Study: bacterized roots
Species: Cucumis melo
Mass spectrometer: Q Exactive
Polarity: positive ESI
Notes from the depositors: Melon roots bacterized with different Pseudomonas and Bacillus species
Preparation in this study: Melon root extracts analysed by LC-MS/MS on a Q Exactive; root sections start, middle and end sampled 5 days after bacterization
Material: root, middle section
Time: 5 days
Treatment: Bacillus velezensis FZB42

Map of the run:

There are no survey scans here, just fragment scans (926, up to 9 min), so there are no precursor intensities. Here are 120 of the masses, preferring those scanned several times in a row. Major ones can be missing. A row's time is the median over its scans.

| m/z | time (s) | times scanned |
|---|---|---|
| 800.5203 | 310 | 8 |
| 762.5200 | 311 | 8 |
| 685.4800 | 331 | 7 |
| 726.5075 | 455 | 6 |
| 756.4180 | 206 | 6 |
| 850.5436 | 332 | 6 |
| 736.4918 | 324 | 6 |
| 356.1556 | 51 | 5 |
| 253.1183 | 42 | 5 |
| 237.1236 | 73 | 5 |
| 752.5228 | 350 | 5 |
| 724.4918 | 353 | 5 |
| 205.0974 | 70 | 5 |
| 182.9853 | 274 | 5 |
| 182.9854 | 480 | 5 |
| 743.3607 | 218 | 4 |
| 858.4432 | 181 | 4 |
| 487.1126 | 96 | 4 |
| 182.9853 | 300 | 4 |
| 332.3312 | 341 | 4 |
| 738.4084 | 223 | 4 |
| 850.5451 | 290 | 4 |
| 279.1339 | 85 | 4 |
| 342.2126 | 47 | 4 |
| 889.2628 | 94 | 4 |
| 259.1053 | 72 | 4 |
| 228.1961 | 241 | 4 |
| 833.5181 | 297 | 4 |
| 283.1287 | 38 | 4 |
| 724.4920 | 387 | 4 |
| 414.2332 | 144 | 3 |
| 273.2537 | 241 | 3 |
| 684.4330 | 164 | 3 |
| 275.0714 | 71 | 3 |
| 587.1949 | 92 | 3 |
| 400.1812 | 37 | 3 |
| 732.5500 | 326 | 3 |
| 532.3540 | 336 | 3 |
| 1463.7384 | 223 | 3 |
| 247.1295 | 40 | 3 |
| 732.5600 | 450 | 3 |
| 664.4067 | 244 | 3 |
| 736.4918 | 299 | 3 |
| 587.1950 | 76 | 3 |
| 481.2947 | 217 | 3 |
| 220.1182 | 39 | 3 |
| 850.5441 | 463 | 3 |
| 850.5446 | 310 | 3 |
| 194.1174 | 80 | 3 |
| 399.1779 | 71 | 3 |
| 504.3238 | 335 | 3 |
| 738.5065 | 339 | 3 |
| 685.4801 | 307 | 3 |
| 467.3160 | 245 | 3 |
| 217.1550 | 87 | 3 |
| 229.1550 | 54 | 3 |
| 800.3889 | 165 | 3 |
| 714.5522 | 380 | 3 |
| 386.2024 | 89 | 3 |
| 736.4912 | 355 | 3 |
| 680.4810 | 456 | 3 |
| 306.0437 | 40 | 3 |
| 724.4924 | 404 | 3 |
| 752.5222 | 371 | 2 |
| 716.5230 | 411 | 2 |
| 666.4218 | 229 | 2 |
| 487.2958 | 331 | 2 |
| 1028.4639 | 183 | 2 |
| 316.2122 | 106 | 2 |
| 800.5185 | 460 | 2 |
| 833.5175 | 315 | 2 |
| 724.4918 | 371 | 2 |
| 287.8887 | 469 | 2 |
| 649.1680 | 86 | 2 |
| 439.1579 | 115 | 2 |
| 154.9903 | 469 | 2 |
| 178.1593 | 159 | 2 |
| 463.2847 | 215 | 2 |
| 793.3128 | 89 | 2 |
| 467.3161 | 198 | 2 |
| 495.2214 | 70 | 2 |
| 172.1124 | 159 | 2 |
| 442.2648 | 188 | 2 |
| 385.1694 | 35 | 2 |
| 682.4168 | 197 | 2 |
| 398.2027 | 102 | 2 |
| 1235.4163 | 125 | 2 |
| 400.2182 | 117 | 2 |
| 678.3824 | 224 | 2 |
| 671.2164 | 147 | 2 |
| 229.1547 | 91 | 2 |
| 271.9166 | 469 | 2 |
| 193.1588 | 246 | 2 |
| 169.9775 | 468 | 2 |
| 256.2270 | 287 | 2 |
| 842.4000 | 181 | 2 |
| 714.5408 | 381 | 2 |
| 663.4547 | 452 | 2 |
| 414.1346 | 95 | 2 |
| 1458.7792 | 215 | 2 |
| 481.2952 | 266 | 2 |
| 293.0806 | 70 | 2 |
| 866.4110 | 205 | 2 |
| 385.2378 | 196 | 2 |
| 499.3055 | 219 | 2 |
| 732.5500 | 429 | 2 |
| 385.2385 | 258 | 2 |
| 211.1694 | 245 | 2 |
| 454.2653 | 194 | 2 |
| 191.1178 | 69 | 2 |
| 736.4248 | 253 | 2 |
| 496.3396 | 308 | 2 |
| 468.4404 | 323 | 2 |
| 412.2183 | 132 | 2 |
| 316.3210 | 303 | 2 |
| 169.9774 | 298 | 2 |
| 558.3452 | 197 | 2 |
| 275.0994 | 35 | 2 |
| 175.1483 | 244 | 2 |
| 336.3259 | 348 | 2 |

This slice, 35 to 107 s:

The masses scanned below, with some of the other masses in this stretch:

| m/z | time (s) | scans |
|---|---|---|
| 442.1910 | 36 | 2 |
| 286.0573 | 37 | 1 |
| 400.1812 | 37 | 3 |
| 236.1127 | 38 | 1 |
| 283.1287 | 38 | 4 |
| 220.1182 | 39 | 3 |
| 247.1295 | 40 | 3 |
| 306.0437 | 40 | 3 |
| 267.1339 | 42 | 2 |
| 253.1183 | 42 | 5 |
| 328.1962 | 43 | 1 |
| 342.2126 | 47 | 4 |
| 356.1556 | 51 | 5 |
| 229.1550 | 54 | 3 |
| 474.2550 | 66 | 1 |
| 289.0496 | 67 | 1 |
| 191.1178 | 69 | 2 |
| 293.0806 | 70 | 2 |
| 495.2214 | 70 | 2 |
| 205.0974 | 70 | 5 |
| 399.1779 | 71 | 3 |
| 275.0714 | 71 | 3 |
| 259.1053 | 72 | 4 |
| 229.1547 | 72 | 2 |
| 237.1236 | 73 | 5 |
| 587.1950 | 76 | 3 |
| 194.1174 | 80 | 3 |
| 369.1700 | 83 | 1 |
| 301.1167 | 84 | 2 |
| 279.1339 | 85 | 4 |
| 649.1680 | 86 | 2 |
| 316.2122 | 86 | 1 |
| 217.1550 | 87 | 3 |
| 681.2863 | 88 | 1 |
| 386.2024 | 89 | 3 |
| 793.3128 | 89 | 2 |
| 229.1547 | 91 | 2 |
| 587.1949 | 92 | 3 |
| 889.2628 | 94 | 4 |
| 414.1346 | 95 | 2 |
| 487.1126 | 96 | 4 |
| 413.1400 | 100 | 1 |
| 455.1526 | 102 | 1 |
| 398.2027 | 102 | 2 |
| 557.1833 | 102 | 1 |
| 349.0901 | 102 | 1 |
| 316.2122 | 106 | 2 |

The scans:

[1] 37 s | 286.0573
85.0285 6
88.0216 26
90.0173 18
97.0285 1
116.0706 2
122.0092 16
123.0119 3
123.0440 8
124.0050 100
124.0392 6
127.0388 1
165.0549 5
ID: Mass differences fit C6H10O5 to 124.0050. By mass alone: 124.0392 C6H6NO2+, 123.0440 C7H7O2+, 85.0285 C4H5O2+.

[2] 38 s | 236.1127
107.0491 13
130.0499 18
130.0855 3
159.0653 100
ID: [M+NH4]+ of C9H14O6; a weak lead is triacetin, CC(=O)OCC(COC(C)=O)OC(C)=O or something close to it.
Fragment ions:
107.0491: C7H7O+
159.0653: C7H11O4+ (C2H7NO2 lost)
Candidates for C9H14O6 [M+NH4]+, with the chance of each:
triacetin, CC(=O)OCC(COC(C)=O)OC(C)=O (0.41)
something else (0.59)

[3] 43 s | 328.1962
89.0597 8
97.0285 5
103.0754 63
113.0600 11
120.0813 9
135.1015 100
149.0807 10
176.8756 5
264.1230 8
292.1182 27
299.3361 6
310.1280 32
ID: By mass alone: 135.1015 C6H15O3+, 120.0813 C8H10N+, 113.0600 C6H9O2+, 103.0754 C5H11O2+, 97.0285 C5H5O2+, 89.0597 C4H9O2+.

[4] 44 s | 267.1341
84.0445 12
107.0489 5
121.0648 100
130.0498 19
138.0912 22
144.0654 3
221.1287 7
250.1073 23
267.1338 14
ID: Likely gamma-glutamyltyramine, NC(CCC(=O)NCCc1ccc(O)cc1)C(=O)O (C13H18N2O4, [M+H]+). Class: Carboxylic acids and derivatives.
Fragment ions:
84.0445: C4H6NO+ (C9H13NO3 lost)
107.0489: C7H7O+ hydroxybenzyl
121.0648: C8H9O+ (*CCc1ccc(O)cc1)
130.0498: C5H8NO3+ (*C(=O)CCC(N)C(=O)O)
138.0912: C8H12NO+ (*NCCc1ccc(O)cc1)
221.1287: C12H17N2O2+ (CH2O2 lost)
250.1073: C13H16NO4+ (NH3 lost)
267.1338: precursor
Candidates for C13H18N2O4 [M+H]+, with the chance of each:
gamma-glutamyltyramine, NC(CCC(=O)NCCc1ccc(O)cc1)C(=O)O (0.72)
NC(=O)CCC(NCCc1ccc(O)cc1)C(=O)O (0.03)
something else (0.25)

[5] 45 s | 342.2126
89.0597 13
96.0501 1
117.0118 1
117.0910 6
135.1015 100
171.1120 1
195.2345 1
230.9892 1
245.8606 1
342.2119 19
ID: Candidate ion formulas, none certain: C14H32NO8+, score 0.76. The first would be C14H28O8 as [M+NH4]+. Assuming C14H32NO8+: assigned ions: 135.1015 C6H15O3+, 117.0910 C6H13O2+, 89.0597 C4H9O2+.

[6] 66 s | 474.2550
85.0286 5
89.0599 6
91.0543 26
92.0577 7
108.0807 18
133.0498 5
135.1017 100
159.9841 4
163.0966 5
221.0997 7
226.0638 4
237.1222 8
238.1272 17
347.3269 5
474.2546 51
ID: By mass alone: 163.0966 C7H15O4+, 135.1017 C6H15O3+, 108.0807 C7H10N+, 91.0543 C7H7+, 89.0599 C4H9O2+. Possible markers: 91.0543 (benzyl or tropylium).

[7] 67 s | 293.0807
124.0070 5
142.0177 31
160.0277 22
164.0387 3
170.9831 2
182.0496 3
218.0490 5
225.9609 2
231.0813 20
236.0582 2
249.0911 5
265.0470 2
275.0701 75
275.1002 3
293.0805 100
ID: Probably not a sample metabolite as such: calcium adduct ion, CaC12H17N2O4+.

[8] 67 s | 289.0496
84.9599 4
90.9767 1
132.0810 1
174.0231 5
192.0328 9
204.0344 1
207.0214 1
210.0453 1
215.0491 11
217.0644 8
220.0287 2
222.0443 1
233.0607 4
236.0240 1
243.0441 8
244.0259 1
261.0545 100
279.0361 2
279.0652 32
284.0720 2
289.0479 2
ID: Mass differences fit CO to 261.0545, C2H2O3 to 215.0491.

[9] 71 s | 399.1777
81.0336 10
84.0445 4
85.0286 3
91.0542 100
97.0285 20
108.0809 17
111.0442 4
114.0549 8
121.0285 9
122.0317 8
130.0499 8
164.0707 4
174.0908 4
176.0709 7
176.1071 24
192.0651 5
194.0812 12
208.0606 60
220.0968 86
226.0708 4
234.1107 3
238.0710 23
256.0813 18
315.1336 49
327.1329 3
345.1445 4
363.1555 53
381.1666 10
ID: Likely metal adduct ion.

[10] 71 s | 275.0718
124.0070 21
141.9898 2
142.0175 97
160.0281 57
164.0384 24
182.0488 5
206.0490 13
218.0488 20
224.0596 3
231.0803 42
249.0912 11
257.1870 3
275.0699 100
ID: Probably not a sample metabolite as such: calcium adduct ion, CaC12H15N2O3+.

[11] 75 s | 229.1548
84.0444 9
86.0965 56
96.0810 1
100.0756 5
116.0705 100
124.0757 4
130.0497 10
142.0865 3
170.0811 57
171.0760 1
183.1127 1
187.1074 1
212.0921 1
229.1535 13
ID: [M+H]+ of C11H20N2O3; a weak lead is H-Ile-Pro-OH, CCC(C)C(N)C(=O)N1CCCC1C(=O)O or something close to it.
Fragment ions:
84.0444: C4H6NO+ (C7H15NO2 lost)
86.0965: C5H12N+ (C6H9NO3 lost)
100.0756: C5H10NO+ (C6H11NO2 lost)
116.0705: C5H10NO2+ (C6H11NO lost)
130.0497: C5H8NO3+ (C6H13N lost)
170.0811: C8H12NO3+ (C3H9N lost)
229.1535: precursor
Candidates for C11H20N2O3 [M+H]+, with the chance of each:
H-Ile-Pro-OH, CCC(C)C(N)C(=O)N1CCCC1C(=O)O (0.13)
Leucylproline, CC(C)CC(N)C(=O)N1CCCC1C(=O)O (0.09)
something else (0.78)

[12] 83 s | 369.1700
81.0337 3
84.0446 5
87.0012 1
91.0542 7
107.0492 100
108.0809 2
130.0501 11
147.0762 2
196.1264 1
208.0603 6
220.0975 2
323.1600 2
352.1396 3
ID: By mass alone: 130.0501 C5H8NO3+, 107.0492 C7H7O+, 91.0542 C7H7+, 84.0446 C4H6NO+.

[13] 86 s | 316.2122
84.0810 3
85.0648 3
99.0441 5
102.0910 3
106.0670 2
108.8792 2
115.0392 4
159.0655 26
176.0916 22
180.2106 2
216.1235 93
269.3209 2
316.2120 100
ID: Tentatively COC(=O)CCC(=O)OCCN1C(C)(C)CC(O)CC1(C)C (C16H29NO5, [M+H]+).
Fragment ions:
99.0441: C5H7O2+
115.0392: C5H7O3+
159.0655: C7H11O4+ (C9H19NO lost)
176.0916: C7H14NO4+ (C9H16O lost)
216.1235: C10H18NO4+ (C6H12O lost)
316.2120: precursor
Candidates for C16H29NO5 [M+H]+, with the chance of each:
COC(=O)CCC(=O)OCCN1C(C)(C)CC(O)CC1(C)C (0.65)
C=C(CC(=O)OC)OOCCN1C(C)(C)CC(O)CC1(C)C (0.06)
COC(=O)CCC(=O)OCCN1C(C)(C)CCC(O)C1(C)C (0.03)
something else (0.26)

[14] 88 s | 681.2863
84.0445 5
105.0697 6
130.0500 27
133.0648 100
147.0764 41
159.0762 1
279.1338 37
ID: Candidate ion formulas, none certain: C32H45N2O14+, score 0.37. By mass alone: 147.0764 C5H11N2O3+, 130.0500 C5H8NO3+, 105.0697 C8H9+.

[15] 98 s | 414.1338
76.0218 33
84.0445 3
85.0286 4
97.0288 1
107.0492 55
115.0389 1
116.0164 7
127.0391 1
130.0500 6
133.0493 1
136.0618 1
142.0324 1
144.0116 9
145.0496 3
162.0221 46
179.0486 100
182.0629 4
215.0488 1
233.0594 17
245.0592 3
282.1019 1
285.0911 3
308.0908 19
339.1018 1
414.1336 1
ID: [M+H]+ of C17H23N3O7S; a weak lead is S-(4-Hydroxybenzyl)glutathione, NC(CCC(=O)NC(CSCc1ccc(O)cc1)C(=O)NCC(=O)O)C(=O)O or something close to it. Class: Carboxylic acids and derivatives.
Fragment ions:
76.0218: C2H6NS+
85.0286: C4H5O2+
107.0492: C7H7O+
116.0164: C4H6NOS+
130.0500: C5H8NO3+
144.0116: C5H6NO2S+
162.0221: C5H8NO3S+
182.0629: C9H12NOS+
308.0908: C10H18N3O6S+ (C7H6O lost)
414.1336: precursor
Candidates for C17H23N3O7S [M+H]+, with the chance of each:
S-(4-Hydroxybenzyl)glutathione, NC(CCC(=O)NC(CSCc1ccc(O)cc1)C(=O)NCC(=O)O)C(=O)O (0.17)
NC(CCC(=O)NC(CSCc1ccccc1O)C(=O)NCC(=O)O)C(=O)O (0.03)
something else (0.80)

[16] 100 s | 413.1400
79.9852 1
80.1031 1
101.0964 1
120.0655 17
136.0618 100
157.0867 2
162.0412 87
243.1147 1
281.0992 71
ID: Likely N6-Threonylcarbamoyladenosine, CC(O)C(NC(=O)Nc1ncnc2c1ncn2C1OC(CO)C(O)C1O)C(=O)O (C15H20N6O8, [M+H]+).
Fragment ions:
120.0655: C4H10NO3+ (*NC(C(=O)O)C(C)O)
136.0618: C5H6N5+ protonated adenine
162.0412: C6H4N5O+
281.0992: C10H13N6O4+ (*n1cnc2c(NC(=O)NC(C(=O)O)C(C)O)ncnc21)
Candidates for C15H20N6O8 [M+H]+, with the chance of each:
N6-Threonylcarbamoyladenosine, CC(O)C(NC(=O)Nc1ncnc2c1ncn2C1OC(CO)C(O)C1O)C(=O)O (0.76)
something else (0.24)

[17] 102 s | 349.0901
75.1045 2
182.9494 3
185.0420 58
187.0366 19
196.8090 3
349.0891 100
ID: [M+Na]+ of C15H18O8; a weak lead is Coumaroyl Hexoside, O=C(C=Cc1ccc(O)cc1)OC1OC(CO)C(O)C(O)C1O or something close to it.
Fragment ions:
185.0420: C6H10NaO5+ (C9H8O3 lost)
187.0366: C9H8NaO3+ (C6H10O5 lost)
349.0891: precursor

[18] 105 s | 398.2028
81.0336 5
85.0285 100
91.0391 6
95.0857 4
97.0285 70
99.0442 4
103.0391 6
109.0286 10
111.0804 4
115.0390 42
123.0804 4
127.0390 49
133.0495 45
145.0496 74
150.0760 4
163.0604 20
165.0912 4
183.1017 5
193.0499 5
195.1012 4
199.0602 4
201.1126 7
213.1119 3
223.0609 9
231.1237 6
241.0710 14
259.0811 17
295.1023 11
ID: [M+NH4]+ of C16H28O10; a weak lead is C=C(C)CCOC1OC(COC2OCC(O)C(O)C2O)C(O)C(O)C1O or something close to it.
Fragment ions:
81.0336: C5H5O+
85.0285: C4H5O2+
91.0391: C3H7O3+
97.0285: C5H5O2+
99.0442: C5H7O2+
103.0391: C4H7O3+
109.0286: C6H5O2+
115.0390: C5H7O3+
123.0804: C8H11O+
127.0390: C6H7O3+
133.0495: C5H9O4+
145.0496: C6H9O4+
163.0604: C6H11O5+
183.1017: C10H15O3+
193.0499: C10H9O4+
199.0602: C9H11O5+
201.1126: C10H17O4+ (C6H15NO6 lost)
295.1023: C11H19O9+ (C5H13NO lost)
Candidates for C16H28O10 [M+NH4]+, with the chance of each:
C=C(C)CCOC1OC(COC2OCC(O)C(O)C2O)C(O)C(O)C1O (0.08)
C=C(C)CCOC1OC(COC2OC(CO)C(O)C2O)C(O)C(O)C1O (0.05)
CCC=CCOC1OC(COC2OCC(O)C(O)C2O)C(O)C(O)C1O (0.05)
something else (0.82)

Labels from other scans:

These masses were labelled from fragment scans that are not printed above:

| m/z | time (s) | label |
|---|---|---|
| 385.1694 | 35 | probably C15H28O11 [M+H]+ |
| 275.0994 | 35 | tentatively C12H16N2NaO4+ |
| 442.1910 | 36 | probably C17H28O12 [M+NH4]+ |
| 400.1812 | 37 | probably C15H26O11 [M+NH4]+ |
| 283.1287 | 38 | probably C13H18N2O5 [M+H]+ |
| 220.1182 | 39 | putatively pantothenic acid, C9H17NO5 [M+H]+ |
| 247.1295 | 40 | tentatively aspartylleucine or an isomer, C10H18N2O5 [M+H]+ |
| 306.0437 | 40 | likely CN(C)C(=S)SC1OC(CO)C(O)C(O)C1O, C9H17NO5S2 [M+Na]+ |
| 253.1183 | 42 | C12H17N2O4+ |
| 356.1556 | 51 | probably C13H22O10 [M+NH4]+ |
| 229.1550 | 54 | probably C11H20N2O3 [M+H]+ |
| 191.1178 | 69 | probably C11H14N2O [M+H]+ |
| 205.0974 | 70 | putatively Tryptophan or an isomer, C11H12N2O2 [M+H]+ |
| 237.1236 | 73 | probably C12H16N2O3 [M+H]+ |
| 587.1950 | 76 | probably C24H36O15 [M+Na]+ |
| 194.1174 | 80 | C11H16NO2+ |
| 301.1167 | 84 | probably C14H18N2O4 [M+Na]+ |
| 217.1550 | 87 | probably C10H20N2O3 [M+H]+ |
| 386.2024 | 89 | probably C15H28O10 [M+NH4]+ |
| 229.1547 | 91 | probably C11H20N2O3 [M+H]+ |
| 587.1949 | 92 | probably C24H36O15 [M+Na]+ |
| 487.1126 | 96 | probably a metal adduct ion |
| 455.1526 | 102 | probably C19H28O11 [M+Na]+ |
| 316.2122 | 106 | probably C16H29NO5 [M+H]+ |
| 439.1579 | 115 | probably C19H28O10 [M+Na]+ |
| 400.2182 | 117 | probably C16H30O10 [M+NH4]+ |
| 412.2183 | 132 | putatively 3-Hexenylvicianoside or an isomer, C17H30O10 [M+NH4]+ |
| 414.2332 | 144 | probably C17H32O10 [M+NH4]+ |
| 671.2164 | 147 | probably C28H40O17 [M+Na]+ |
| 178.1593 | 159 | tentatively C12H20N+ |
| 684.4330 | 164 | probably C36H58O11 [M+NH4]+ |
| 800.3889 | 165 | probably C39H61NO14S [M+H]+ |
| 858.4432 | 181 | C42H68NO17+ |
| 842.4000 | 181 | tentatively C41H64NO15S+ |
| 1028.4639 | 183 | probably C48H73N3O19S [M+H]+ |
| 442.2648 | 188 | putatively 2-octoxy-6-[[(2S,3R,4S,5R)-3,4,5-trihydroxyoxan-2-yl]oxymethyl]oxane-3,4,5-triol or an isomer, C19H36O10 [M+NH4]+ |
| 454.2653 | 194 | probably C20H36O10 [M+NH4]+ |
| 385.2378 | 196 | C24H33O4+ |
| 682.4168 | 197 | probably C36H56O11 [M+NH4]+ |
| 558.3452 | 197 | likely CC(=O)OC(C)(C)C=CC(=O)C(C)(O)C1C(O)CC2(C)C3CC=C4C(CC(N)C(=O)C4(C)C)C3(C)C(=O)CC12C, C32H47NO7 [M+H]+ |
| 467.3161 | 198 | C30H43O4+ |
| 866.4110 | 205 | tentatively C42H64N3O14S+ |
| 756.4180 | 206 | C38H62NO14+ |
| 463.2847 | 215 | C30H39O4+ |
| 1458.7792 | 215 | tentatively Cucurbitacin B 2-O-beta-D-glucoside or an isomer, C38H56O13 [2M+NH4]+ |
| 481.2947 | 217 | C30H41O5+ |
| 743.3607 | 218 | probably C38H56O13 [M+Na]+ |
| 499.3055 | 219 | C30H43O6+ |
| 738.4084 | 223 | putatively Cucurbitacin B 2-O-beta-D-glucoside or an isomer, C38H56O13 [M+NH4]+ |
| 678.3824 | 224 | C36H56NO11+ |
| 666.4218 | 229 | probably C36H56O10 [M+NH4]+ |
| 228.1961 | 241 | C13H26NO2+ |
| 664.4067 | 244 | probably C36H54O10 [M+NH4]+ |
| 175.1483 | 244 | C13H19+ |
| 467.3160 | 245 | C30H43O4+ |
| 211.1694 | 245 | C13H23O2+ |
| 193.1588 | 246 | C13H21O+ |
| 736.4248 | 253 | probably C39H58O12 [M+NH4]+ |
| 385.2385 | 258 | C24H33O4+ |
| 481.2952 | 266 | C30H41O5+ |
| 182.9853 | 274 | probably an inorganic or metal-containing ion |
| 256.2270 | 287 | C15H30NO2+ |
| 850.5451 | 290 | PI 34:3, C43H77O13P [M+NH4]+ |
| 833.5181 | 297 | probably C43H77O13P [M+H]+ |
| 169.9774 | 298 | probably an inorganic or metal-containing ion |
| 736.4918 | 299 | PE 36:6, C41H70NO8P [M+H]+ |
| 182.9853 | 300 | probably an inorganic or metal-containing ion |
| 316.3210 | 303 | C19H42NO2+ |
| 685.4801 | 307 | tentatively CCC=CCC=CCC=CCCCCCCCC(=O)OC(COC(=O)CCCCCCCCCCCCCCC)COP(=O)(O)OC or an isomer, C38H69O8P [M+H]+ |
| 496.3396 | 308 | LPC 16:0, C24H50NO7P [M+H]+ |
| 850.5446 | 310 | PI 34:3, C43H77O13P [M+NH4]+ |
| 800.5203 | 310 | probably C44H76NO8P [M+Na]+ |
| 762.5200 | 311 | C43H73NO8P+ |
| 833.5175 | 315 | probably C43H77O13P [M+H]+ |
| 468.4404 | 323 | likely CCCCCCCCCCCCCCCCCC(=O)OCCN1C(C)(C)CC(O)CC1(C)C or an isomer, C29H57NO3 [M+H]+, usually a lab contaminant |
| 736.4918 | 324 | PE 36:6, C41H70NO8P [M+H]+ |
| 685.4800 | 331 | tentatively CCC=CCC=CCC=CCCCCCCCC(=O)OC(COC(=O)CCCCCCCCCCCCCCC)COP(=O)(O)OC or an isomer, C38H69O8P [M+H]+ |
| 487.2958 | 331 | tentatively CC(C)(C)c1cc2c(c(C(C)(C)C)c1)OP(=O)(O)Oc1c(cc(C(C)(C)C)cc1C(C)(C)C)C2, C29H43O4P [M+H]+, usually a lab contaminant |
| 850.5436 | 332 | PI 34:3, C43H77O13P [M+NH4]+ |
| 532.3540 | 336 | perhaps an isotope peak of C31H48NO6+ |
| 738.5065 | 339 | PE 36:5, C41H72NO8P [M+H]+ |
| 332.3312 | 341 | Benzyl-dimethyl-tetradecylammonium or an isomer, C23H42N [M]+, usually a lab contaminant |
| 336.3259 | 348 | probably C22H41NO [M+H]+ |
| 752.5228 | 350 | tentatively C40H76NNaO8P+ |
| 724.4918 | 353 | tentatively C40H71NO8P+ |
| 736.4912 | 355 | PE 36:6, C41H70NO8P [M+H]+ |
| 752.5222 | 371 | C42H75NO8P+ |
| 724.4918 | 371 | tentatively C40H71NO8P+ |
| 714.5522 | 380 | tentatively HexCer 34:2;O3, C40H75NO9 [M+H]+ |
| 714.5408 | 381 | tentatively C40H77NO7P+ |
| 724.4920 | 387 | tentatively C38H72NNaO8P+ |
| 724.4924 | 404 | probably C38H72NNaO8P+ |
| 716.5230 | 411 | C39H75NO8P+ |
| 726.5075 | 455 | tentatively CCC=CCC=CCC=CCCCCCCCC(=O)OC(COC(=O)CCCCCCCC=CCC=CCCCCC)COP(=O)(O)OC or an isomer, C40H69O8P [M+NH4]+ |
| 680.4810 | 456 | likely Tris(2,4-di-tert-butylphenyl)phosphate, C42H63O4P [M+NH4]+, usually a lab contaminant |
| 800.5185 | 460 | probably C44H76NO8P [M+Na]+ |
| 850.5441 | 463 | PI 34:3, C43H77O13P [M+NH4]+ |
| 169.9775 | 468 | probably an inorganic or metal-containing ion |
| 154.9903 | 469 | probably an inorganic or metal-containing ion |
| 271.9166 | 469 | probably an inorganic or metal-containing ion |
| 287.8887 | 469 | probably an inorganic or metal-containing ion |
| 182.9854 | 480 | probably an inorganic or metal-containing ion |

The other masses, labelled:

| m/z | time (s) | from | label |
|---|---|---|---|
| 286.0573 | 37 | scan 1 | not assigned |
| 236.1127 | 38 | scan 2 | tentatively triacetin or an isomer, C9H14O6 [M+NH4]+ |
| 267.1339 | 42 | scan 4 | likely gamma-glutamyltyramine, C13H18N2O4 [M+H]+ |
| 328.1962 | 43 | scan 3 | not assigned |
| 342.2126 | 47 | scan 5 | not assigned |
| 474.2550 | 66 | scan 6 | not assigned |
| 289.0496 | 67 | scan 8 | not assigned |
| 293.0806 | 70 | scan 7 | probably a calcium adduct ion |
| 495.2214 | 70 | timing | probably [2M+Na]+ of the molecule that gives 237.1236 (C12H16N2O3) |
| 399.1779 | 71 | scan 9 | probably a metal adduct ion |
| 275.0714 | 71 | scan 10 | probably a calcium adduct ion |
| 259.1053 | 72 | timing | probably [M+Na]+ of the molecule that gives 237.1236 (C12H16N2O3) |
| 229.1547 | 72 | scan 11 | tentatively H-Ile-Pro-OH or an isomer, C11H20N2O3 [M+H]+ |
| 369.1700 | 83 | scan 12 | not assigned |
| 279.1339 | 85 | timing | probably [M+H]+ of the molecule that gives 301.1167 (C14H18N2O4) |
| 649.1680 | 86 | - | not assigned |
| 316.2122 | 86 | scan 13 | tentatively COC(=O)CCC(=O)OCCN1C(C)(C)CC(O)CC1(C)C, C16H29NO5 [M+H]+, usually a lab contaminant |
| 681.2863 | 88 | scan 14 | not assigned |
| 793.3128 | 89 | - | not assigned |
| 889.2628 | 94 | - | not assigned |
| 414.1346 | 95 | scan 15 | tentatively S-(4-Hydroxybenzyl)glutathione or an isomer, C17H23N3O7S [M+H]+ |
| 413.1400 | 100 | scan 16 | likely N6-Threonylcarbamoyladenosine, C15H20N6O8 [M+H]+ |
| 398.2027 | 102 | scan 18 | tentatively C=C(C)CCOC1OC(COC2OCC(O)C(O)C2O)C(O)C(O)C1O or an isomer, C16H28O10 [M+NH4]+ |
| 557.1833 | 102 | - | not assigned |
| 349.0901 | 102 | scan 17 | tentatively Coumaroyl Hexoside or an isomer, C15H18O8 [M+Na]+ |
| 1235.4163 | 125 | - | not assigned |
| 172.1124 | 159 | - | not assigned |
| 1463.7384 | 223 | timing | probably [2M+Na]+ of the molecule that gives 738.4084 (putatively Cucurbitacin B 2-O-beta-D-glucoside or an isomer) |
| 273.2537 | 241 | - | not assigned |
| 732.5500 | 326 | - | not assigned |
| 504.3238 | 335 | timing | probably [M+NH4]+ of the molecule that gives 487.2958 (C29H43O4P), usually a lab contaminant |
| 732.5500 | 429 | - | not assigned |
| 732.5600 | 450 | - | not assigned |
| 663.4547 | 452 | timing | probably [M+H]+ of the molecule that gives 680.4810 (likely Tris(2,4-di-tert-butylphenyl)phosphate), usually a lab contaminant |

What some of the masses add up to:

- At 73 s, 3 masses probably come from one molecule, C12H16N2O3: 237.1236 [M+H]+, 259.1053 [M+Na]+ and 495.2214 [2M+Na]+.
- At 84 s, 2 masses probably come from one molecule, C14H18N2O4: 301.1167 [M+Na]+ and 279.1339 [M+H]+.
- At 223 s, 2 masses probably come from one molecule, putatively Cucurbitacin B 2-O-beta-D-glucoside or an isomer (C38H56O13): 738.4084 [M+NH4]+ and 1463.7384 [2M+Na]+.
- At 331 s, 2 masses probably come from one molecule, tentatively CC(C)(C)c1cc2c(c(C(C)(C)C)c1)OP(=O)(O)Oc1c(cc(C(C)(C)C)cc1C(C)(C)C)C2 (C29H43O4P), usually a lab contaminant: 487.2958 [M+H]+ and 504.3238 [M+NH4]+.
- At 456 s, 2 masses probably come from one molecule, likely Tris(2,4-di-tert-butylphenyl)phosphate (C42H63O4P), usually a lab contaminant: 680.4810 [M+NH4]+ and 663.4547 [M+H]+.